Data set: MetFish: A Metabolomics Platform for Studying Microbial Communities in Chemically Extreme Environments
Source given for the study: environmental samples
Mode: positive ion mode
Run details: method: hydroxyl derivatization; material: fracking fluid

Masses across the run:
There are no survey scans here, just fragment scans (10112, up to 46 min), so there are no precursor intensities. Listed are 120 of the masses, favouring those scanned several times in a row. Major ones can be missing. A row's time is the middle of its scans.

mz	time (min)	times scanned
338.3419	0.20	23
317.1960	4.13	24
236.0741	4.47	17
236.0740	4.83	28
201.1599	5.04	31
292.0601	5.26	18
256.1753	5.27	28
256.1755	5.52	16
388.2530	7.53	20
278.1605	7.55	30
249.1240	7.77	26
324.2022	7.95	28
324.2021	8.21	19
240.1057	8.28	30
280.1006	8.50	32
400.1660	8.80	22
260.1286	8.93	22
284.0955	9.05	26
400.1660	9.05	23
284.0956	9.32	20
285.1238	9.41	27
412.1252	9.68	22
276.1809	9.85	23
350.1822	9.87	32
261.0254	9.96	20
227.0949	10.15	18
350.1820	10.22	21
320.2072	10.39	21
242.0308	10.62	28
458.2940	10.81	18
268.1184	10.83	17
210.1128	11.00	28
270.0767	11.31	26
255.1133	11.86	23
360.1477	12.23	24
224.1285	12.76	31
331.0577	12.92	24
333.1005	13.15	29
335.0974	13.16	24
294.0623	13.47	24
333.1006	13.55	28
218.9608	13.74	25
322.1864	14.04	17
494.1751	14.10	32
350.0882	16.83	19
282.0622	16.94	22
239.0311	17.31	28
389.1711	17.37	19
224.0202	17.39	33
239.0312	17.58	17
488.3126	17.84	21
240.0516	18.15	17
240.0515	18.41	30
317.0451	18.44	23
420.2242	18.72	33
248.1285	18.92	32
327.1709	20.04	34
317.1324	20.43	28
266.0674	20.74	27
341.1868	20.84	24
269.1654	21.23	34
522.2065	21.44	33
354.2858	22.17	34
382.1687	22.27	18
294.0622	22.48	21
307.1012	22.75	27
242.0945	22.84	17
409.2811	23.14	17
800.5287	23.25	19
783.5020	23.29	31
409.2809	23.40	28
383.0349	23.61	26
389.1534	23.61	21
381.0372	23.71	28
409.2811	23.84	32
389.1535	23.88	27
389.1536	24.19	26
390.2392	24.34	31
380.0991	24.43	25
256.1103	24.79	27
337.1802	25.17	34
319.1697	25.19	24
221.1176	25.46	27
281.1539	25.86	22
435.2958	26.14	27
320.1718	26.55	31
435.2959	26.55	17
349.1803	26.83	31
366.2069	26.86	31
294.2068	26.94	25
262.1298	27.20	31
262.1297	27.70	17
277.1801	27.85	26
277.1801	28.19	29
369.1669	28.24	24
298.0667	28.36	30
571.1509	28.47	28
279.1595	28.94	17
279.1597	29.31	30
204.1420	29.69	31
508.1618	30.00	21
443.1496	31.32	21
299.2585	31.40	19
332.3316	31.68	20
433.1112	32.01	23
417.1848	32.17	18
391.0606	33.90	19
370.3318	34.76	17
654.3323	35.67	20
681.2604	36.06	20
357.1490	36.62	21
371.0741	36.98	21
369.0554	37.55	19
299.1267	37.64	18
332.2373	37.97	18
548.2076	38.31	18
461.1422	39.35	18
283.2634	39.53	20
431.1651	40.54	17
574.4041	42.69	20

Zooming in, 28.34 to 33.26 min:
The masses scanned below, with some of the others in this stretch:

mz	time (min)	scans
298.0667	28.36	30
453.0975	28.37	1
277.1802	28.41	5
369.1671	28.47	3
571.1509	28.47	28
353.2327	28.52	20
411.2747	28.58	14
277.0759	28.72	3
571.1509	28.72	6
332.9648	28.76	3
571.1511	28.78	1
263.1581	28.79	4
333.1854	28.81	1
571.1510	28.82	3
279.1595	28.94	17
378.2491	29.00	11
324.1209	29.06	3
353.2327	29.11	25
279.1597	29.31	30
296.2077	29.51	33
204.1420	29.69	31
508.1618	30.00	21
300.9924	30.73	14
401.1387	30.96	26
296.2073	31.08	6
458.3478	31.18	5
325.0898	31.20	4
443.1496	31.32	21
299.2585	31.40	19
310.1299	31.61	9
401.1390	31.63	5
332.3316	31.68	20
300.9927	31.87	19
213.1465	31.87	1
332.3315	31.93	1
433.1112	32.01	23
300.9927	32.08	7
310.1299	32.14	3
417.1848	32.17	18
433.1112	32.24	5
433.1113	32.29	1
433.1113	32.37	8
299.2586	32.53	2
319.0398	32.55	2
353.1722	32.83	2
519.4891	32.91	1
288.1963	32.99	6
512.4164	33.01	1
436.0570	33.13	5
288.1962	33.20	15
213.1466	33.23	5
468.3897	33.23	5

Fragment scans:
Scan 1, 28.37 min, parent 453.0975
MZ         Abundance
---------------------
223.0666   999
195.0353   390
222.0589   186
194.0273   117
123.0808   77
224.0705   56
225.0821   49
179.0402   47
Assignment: Likely siloxane background ion. Confidence 0.95.

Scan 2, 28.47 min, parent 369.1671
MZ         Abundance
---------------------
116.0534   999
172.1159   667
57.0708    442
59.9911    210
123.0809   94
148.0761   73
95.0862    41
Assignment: Candidate ion formulas, none certain: C18H29N2O2S2+, score 0.59. If right, neutral C18H28N2O2S2, [M+H]+. If C18H29N2O2S2+: fragments: 172.1159 C9H18NS+, 148.0761 C9H10NO+, 123.0809 C8H11O+, 116.0534 C5H10NS+, 95.0862 C7H11+, 59.9911 CH2NS+, 57.0708 C4H9+. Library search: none.

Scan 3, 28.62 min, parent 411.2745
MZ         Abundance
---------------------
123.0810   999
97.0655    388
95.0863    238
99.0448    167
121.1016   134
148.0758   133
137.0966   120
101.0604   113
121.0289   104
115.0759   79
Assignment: Best ion formula, uncertain: C23H39O6+. Confidence 0.56.
Peak formulas, by exact mass:
- 95.0863 = C7H11+
- 97.0655 = C6H9O+
- 99.0448 = C5H7O2+
- 101.0604 = C5H9O2+
- 115.0759 = C6H11O2+
- 121.0289 = C7H5O2+
- 121.1016 = C9H13+
- 123.0810 = C8H11O+
- 137.0966 = C9H13O+

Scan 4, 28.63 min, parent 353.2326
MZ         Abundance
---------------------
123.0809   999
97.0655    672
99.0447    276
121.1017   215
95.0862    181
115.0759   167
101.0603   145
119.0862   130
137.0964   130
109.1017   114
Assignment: Likely formula C20H32O5 ([M+H]+, ion C20H33O5+). Confidence 0.81.
Peak formulas, by exact mass:
- 95.0862 = C7H11+
- 97.0655 = C6H9O+
- 99.0447 = C5H7O2+
- 101.0603 = C5H9O2+
- 109.1017 = C8H13+
- 115.0759 = C6H11O2+
- 119.0862 = C9H11+
- 121.1017 = C9H13+
- 123.0809 = C8H11O+
- 137.0964 = C9H13O+

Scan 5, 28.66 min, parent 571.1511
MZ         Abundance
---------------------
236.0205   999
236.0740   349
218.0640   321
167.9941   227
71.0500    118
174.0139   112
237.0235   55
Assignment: Best ion formula, uncertain: C27H31N4O4S3+. Confidence 0.61.
Peak formulas, by exact mass:
- 71.0500 = C4H7O+
- 167.9941 = C7H6NS2+
- 218.0640 = C12H12NOS+
- 236.0205 = C11H10NOS2+
- 236.0740 = C10H12N4OS+•

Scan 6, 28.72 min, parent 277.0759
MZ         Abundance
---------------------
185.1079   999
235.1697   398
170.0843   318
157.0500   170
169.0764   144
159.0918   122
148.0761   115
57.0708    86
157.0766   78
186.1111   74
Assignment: By mass alone: 157.0766 C10H9N2+, 57.0708 C4H9+. Formula: undetermined. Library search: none.

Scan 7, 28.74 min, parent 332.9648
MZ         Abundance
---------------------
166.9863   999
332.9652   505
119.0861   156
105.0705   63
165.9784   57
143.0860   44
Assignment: The ion at 166.9863 would be the monomer if this is a proton-bound dimer. By mass alone: 119.0861 C9H11+, 105.0705 C8H9+. Formula: undetermined. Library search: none.

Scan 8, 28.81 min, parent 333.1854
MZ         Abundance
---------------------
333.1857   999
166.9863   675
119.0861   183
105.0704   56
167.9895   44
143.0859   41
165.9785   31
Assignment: The ion is C23H25O2+. A better scan would help confirm this.

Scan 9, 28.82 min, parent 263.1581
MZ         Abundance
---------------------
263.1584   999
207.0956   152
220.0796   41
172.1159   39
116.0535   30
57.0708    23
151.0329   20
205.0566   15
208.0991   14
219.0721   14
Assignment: Likely formula C15H22N2S ([M+H]+, ion C15H23N2S+). Confidence 0.73.
Structure candidates for C15H22N2S [M+H]+, most likely first:
- 0.23 N,N-dibutyl-1,3-benzothiazol-2-amine, CCCCN(CCCC)c1nc2ccccc2s1
- 0.04 N,N-bis(2-methylpropyl)-1,3-benzothiazol-2-amine, CC(C)CN(CC(C)C)c1nc2ccccc2s1
- 0.73 none of these
Peak formulas, by exact mass:
- 57.0708 = C4H9+
- 116.0535 = C5H10NS+
- 151.0329 = C7H7N2S+
- 172.1159 = C9H18NS+
- 207.0956 = C11H15N2S+
- 263.1584 = precursor

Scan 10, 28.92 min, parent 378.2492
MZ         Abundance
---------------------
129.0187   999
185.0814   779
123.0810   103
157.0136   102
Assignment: [M+NH4]+ of C18H32O7; best candidate, uncertain: Tributyl citrate, CCCCOC(=O)CC(O)(CC(=O)OCCCC)C(=O)OCCCC. Confidence 0.58. Class: Carboxylic acids and derivatives.
Structure candidates for C18H32O7 [M+NH4]+, most likely first:
- 0.58 Tributyl citrate, CCCCOC(=O)CC(O)(CC(=O)OCCCC)C(=O)OCCCC
- 0.13 dibutyl 2-(1-butylperoxyethenyl)-2-hydroxybutanedioate, C=C(OOCCCC)C(O)(CC(=O)OCCCC)C(=O)OCCCC
- 0.09 tris(2-methylpropyl) 2-hydroxypropane-1,2,3-tricarboxylate, CC(C)COC(=O)CC(O)(CC(=O)OCC(C)C)C(=O)OCC(C)C
- 0.04 CCCCOC(=O)CC(O)(CC(=O)OCC(C)C)C(=O)OCC(C)C
- 0.16 none of these
Peak formulas, by exact mass:
- 123.0810 = C8H11O+
- 129.0187 = C5H5O4+
- 157.0136 = C6H5O5+
- 185.0814 = C9H13O4+

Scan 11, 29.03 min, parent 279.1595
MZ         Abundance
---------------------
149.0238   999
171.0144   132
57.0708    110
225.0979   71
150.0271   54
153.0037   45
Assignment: Likely formula C16H22O4 ([M+H]+, ion C16H23O4+). Confidence 0.98. Class: Benzene and substituted derivatives.
Peak formulas, by exact mass:
- 57.0708 = C4H9+
- 149.0238 = C8H5O3+

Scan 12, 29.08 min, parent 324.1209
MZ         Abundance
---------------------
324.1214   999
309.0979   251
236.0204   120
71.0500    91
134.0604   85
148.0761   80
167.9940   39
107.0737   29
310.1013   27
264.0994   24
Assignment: Likely formula C17H16F3NO2 ([M+H]+, ion C17H17F3NO2+). Confidence 0.77.
Peak formulas, by exact mass:
- 71.0500 = C4H7O+
- 107.0737 = C7H9N+•
- 134.0604 = C8H8NO+
- 148.0761 = C9H10NO+
- 309.0979 = C16H14F3NO2+•
- 324.1214 = precursor

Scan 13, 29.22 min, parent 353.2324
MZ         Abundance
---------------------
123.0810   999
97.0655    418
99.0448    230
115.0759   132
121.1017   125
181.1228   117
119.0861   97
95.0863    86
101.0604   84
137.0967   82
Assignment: Likely formula C20H32O5 ([M+H]+, ion C20H33O5+). Confidence 0.82.
Peak formulas, by exact mass:
- 95.0863 = C7H11+
- 97.0655 = C6H9O+
- 99.0448 = C5H7O2+
- 101.0604 = C5H9O2+
- 115.0759 = C6H11O2+
- 119.0861 = C9H11+
- 121.1017 = C9H13+
- 123.0810 = C8H11O+
- 137.0967 = C9H13O+
- 181.1228 = C11H17O2+

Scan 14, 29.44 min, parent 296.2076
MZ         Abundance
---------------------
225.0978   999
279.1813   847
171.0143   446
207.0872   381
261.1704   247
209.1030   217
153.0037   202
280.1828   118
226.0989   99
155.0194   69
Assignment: Losses from the precursor: NH3 to 279.1813, H2O + NH3 to 261.1704. Formula: undetermined. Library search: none.

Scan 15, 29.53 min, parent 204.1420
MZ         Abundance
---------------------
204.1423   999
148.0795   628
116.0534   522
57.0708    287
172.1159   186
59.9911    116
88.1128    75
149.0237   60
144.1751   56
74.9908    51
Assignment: Tentatively O-methyl N,N-dibutylcarbamothioate, CCCCN(CCCC)C(=S)OC or a related isomer (C10H21NOS, [M+H]+). Confidence 0.51. Class: Organonitrogen compounds.
Structure candidates for C10H21NOS [M+H]+, most likely first:
- 0.40 O-methyl N,N-dibutylcarbamothioate, CCCCN(CCCC)C(=S)OC
- 0.60 none of these
Peak formulas, by exact mass:
- 57.0708 = C4H9+
- 59.9911 = CH2NS+
- 74.9908 = C2H3OS+
- 88.1128 = C5H14N+
- 116.0534 = C5H10NS+
- 144.1751 = C9H22N+
- 148.0795 = C6H14NOS+
- 172.1159 = C9H18NS+
- 204.1423 = precursor

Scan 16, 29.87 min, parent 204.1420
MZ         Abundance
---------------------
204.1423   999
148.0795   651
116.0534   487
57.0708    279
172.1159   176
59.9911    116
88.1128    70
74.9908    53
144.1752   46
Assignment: Tentatively O-methyl N,N-dibutylcarbamothioate, CCCCN(CCCC)C(=S)OC or a related isomer (C10H21NOS, [M+H]+). Confidence 0.51. Class: Organonitrogen compounds.
Structure candidates for C10H21NOS [M+H]+, most likely first:
- 0.40 O-methyl N,N-dibutylcarbamothioate, CCCCN(CCCC)C(=S)OC
- 0.60 none of these
Peak formulas, by exact mass:
- 57.0708 = C4H9+
- 59.9911 = CH2NS+
- 74.9908 = C2H3OS+
- 88.1128 = C5H14N+
- 116.0534 = C5H10NS+
- 144.1752 = C9H22N+
- 148.0795 = C6H14NOS+
- 172.1159 = C9H18NS+
- 204.1423 = precursor

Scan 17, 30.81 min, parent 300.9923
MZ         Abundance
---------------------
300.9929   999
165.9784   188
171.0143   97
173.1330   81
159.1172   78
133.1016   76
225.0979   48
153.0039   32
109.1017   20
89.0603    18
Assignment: Best ion formula, uncertain: C14H9N2S3+.

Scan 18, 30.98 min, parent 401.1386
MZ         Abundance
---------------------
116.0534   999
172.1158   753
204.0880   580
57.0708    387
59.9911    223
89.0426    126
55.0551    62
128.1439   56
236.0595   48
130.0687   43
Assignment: By mass alone: 128.1439 C8H18N+, 57.0708 C4H9+, 55.0551 C4H7+. Candidate ion formulas, none certain: C17H25N2O7S+, score 0.32. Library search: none.

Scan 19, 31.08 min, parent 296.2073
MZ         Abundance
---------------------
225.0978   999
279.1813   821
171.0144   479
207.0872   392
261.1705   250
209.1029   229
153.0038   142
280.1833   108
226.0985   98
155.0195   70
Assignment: Losses from the precursor: NH3 to 279.1813, H2O + NH3 to 261.1705. Formula: undetermined. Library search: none.

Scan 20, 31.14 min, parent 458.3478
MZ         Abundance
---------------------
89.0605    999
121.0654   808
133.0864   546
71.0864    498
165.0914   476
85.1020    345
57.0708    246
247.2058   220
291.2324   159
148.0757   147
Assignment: Tentatively CCCCCCCCCc1ccc(OCCOCCOCCOCCOCCO)cc1 or a related isomer (C25H44O6, [M+NH4]+). Confidence 0.51. Class: Benzene and substituted derivatives.
Structure candidates for C25H44O6 [M+NH4]+, most likely first:
- 0.09 CCCCCCCCCc1ccc(OCCOCCOCCOCCOCCO)cc1
- 0.09 CCCCCCC(C)(C)c1ccc(OCCOCCOCCOCCOCCO)cc1
- 0.82 none of these
Peak formulas, by exact mass:
- 57.0708 = C4H9+
- 71.0864 = C5H11+
- 85.1020 = C6H13+
- 121.0654 = C8H9O+
- 165.0914 = C10H13O2+

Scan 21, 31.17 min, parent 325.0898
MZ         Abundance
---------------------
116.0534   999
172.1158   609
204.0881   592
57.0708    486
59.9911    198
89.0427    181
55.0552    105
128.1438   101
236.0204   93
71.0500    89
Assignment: By mass alone: 71.0500 C4H7O+, 57.0708 C4H9+, 55.0552 C4H7+. Formula: undetermined. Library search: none.

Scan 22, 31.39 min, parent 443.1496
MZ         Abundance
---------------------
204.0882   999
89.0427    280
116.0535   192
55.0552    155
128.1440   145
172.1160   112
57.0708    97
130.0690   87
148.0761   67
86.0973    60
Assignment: By mass alone: 128.1440 C8H18N+, 86.0973 C5H12N+, 57.0708 C4H9+, 55.0552 C4H7+. Candidate ion formulas, none certain: C19H27N2O8S+, score 0.19. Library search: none.

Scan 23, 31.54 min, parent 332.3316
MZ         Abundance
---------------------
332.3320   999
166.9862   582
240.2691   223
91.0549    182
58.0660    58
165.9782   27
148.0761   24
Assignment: The ion is C23H42N+.

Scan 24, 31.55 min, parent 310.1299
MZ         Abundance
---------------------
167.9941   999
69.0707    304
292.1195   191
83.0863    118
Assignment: Likely formula C16H23NOS2 ([M+H]+, ion C16H24NOS2+). Confidence 0.79. Class: Benzothiazoles.
Peak formulas, by exact mass:
- 69.0707 = C5H9+
- 83.0863 = C6H11+
- 167.9941 = C7H6NS2+
- 292.1195 = C16H22NS2+

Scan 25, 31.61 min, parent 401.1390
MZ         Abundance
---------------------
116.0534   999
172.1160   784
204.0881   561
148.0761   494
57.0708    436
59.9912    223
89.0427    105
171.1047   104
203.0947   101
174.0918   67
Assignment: By mass alone: 57.0708 C4H9+. Candidate ion formulas, none certain: C17H25N2O7S+, score 0.12. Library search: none.

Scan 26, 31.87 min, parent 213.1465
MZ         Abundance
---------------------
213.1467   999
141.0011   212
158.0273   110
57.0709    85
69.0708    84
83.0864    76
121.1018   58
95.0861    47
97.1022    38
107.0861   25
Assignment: Formula: undetermined. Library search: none.

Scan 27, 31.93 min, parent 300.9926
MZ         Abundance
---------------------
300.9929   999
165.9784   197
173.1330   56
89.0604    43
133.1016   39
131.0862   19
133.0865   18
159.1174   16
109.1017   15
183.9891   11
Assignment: Likely formula C14H8N2S3 ([M+H]+, ion C14H9N2S3+). A better scan would help confirm this. Confidence 0.86.
Structure candidates for C14H8N2S3 [M+H]+, most likely first:
- 0.07 2-(1,3-benzothiazol-2-ylsulfanyl)-1,3-benzothiazole, c1ccc2sc(Sc3nc4ccccc4s3)nc2c1
- 0.06 1-isothiocyanato-4-(4-isothiocyanatophenyl)sulfanylbenzene, S=C=Nc1ccc(Sc2ccc(N=C=S)cc2)cc1
- 0.03 1-isothiocyanato-3-(3-isothiocyanatophenyl)sulfanylbenzene, S=C=Nc1cccc(Sc2cccc(N=C=S)c2)c1
- 0.84 none of these
Peak formulas, by exact mass:
- 165.9784 = C7H4NS2+
- 300.9929 = precursor

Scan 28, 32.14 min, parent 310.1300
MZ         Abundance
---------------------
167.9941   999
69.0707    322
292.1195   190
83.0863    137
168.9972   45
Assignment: Likely formula C16H23NOS2 ([M+H]+, ion C16H24NOS2+). Confidence 0.79. Class: Benzothiazoles.
Peak formulas, by exact mass:
- 69.0707 = C5H9+
- 83.0863 = C6H11+
- 167.9941 = C7H6NS2+
- 292.1195 = C16H22NS2+

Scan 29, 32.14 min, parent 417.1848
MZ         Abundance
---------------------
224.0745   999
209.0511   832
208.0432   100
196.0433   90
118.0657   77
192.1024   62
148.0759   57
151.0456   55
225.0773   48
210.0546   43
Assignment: Likely formula C22H28N2O4S ([M+H]+, ion C22H29N2O4S+). Confidence 0.73.
Peak formulas, by exact mass:
- 118.0657 = C8H8N+
- 148.0759 = C9H10NO+
- 192.1024 = C11H14NO2+
- 196.0433 = C9H10NO2S+
- 208.0432 = C10H10NO2S+
- 209.0511 = C10H11NO2S+•
- 224.0745 = C11H14NO2S+

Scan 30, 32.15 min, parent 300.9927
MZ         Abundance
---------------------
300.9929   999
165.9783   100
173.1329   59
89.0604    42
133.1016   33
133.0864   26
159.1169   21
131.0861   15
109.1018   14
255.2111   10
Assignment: Likely formula C14H8N2S3 ([M+H]+, ion C14H9N2S3+).

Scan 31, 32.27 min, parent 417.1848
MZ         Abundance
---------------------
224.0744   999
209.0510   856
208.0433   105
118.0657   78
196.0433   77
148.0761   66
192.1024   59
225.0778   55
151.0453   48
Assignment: Likely formula C22H28N2O4S ([M+H]+, ion C22H29N2O4S+). Confidence 0.73.
Peak formulas, by exact mass:
- 118.0657 = C8H8N+
- 148.0761 = C9H10NO+
- 192.1024 = C11H14NO2+
- 196.0433 = C9H10NO2S+
- 208.0433 = C10H10NO2S+
- 209.0510 = C10H11NO2S+•
- 224.0744 = C11H14NO2S+

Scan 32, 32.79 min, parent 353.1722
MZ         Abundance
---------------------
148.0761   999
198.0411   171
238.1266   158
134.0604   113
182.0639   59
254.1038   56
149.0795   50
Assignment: Candidate ion formulas, none certain: C18H29N2OS2+, score 0.11. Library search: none.

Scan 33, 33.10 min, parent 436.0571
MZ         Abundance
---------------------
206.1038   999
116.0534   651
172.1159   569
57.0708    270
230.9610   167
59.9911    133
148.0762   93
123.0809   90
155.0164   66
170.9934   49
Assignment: By mass alone: 123.0809 C8H11O+, 57.0708 C4H9+. Formula: undetermined. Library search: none.

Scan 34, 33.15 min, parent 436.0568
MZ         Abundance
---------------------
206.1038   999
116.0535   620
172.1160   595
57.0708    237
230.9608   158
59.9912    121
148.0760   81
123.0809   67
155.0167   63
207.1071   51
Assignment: By mass alone: 123.0809 C8H11O+, 57.0708 C4H9+. Formula: undetermined. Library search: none.

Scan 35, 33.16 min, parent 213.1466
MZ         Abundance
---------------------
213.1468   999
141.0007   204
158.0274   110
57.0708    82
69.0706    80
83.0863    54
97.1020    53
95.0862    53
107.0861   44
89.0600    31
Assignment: By mass alone: 89.0600 C4H9O2+, 57.0708 C4H9+. Possible markers: 89.0600 (polyethylene glycol unit). Formula: undetermined. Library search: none.

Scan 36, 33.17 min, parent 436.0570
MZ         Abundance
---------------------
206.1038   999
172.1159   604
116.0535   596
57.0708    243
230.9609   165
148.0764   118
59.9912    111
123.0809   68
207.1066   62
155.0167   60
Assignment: By mass alone: 123.0809 C8H11O+, 57.0708 C4H9+. Candidate ion formulas, none certain: C12H22NO12S2+, score 0.19. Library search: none.

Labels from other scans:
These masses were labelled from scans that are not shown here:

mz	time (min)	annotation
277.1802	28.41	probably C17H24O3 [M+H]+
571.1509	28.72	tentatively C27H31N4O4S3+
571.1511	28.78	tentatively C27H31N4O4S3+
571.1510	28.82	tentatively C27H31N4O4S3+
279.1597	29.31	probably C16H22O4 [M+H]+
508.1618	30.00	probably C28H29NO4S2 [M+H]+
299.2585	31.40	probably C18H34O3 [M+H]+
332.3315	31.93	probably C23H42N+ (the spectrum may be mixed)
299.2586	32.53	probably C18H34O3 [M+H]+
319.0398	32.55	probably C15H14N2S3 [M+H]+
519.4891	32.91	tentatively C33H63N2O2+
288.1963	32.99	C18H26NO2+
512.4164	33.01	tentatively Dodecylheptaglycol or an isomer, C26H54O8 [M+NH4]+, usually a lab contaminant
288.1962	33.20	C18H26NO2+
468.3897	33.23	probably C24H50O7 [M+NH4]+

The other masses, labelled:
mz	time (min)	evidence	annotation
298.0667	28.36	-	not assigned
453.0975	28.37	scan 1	probably a siloxane background ion
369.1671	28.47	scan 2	not assigned
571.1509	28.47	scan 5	tentatively C27H31N4O4S3+
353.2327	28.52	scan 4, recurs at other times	probably C20H32O5 [M+H]+ (perhaps background, or a peak's tail)
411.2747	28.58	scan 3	tentatively C23H39O6+
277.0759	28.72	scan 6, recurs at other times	not assigned (perhaps background, or a peak's tail)
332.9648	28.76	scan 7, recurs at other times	not assigned (perhaps background, or a peak's tail)
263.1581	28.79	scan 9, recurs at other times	probably C15H22N2S [M+H]+ (perhaps background, or a peak's tail)
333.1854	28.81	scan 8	probably C23H25O2+
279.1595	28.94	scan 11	probably C16H22O4 [M+H]+
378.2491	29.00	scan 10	tentatively Tributyl citrate, C18H32O7 [M+NH4]+, usually a lab contaminant
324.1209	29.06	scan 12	probably C17H16F3NO2 [M+H]+
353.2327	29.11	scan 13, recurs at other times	probably C20H32O5 [M+H]+ (perhaps background, or a peak's tail)
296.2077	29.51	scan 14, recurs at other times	not assigned (perhaps background, or a peak's tail)
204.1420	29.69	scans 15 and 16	tentatively O-methyl N,N-dibutylcarbamothioate or an isomer, C10H21NOS [M+H]+, usually a lab contaminant
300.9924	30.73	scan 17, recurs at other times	tentatively C14H9N2S3+ (perhaps background, or a peak's tail)
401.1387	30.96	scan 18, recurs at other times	not assigned (perhaps background, or a peak's tail)
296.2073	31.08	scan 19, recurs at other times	not assigned (perhaps background, or a peak's tail)
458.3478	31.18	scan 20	tentatively CCCCCCCCCc1ccc(OCCOCCOCCOCCOCCO)cc1 or an isomer, C25H44O6 [M+NH4]+, usually a lab contaminant
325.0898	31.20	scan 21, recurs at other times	not assigned (perhaps background, or a peak's tail)
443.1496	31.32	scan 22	not assigned
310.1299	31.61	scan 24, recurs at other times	probably C16H23NOS2 [M+H]+ (perhaps background, or a peak's tail)
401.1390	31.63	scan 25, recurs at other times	not assigned (perhaps background, or a peak's tail)
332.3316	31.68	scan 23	probably C23H42N+
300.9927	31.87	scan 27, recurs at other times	probably C14H8N2S3 [M+H]+ (perhaps background, or a peak's tail)
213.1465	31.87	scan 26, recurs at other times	not assigned (perhaps background, or a peak's tail)
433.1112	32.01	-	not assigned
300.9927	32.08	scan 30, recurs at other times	probably C14H8N2S3 [M+H]+ (perhaps background, or a peak's tail)
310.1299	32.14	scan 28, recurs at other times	probably C16H23NOS2 [M+H]+ (perhaps background, or a peak's tail)
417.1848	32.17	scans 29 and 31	probably C22H28N2O4S [M+H]+
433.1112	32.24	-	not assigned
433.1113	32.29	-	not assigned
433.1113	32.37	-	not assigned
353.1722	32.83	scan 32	not assigned
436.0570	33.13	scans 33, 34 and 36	not assigned
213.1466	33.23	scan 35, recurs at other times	not assigned (perhaps background, or a peak's tail)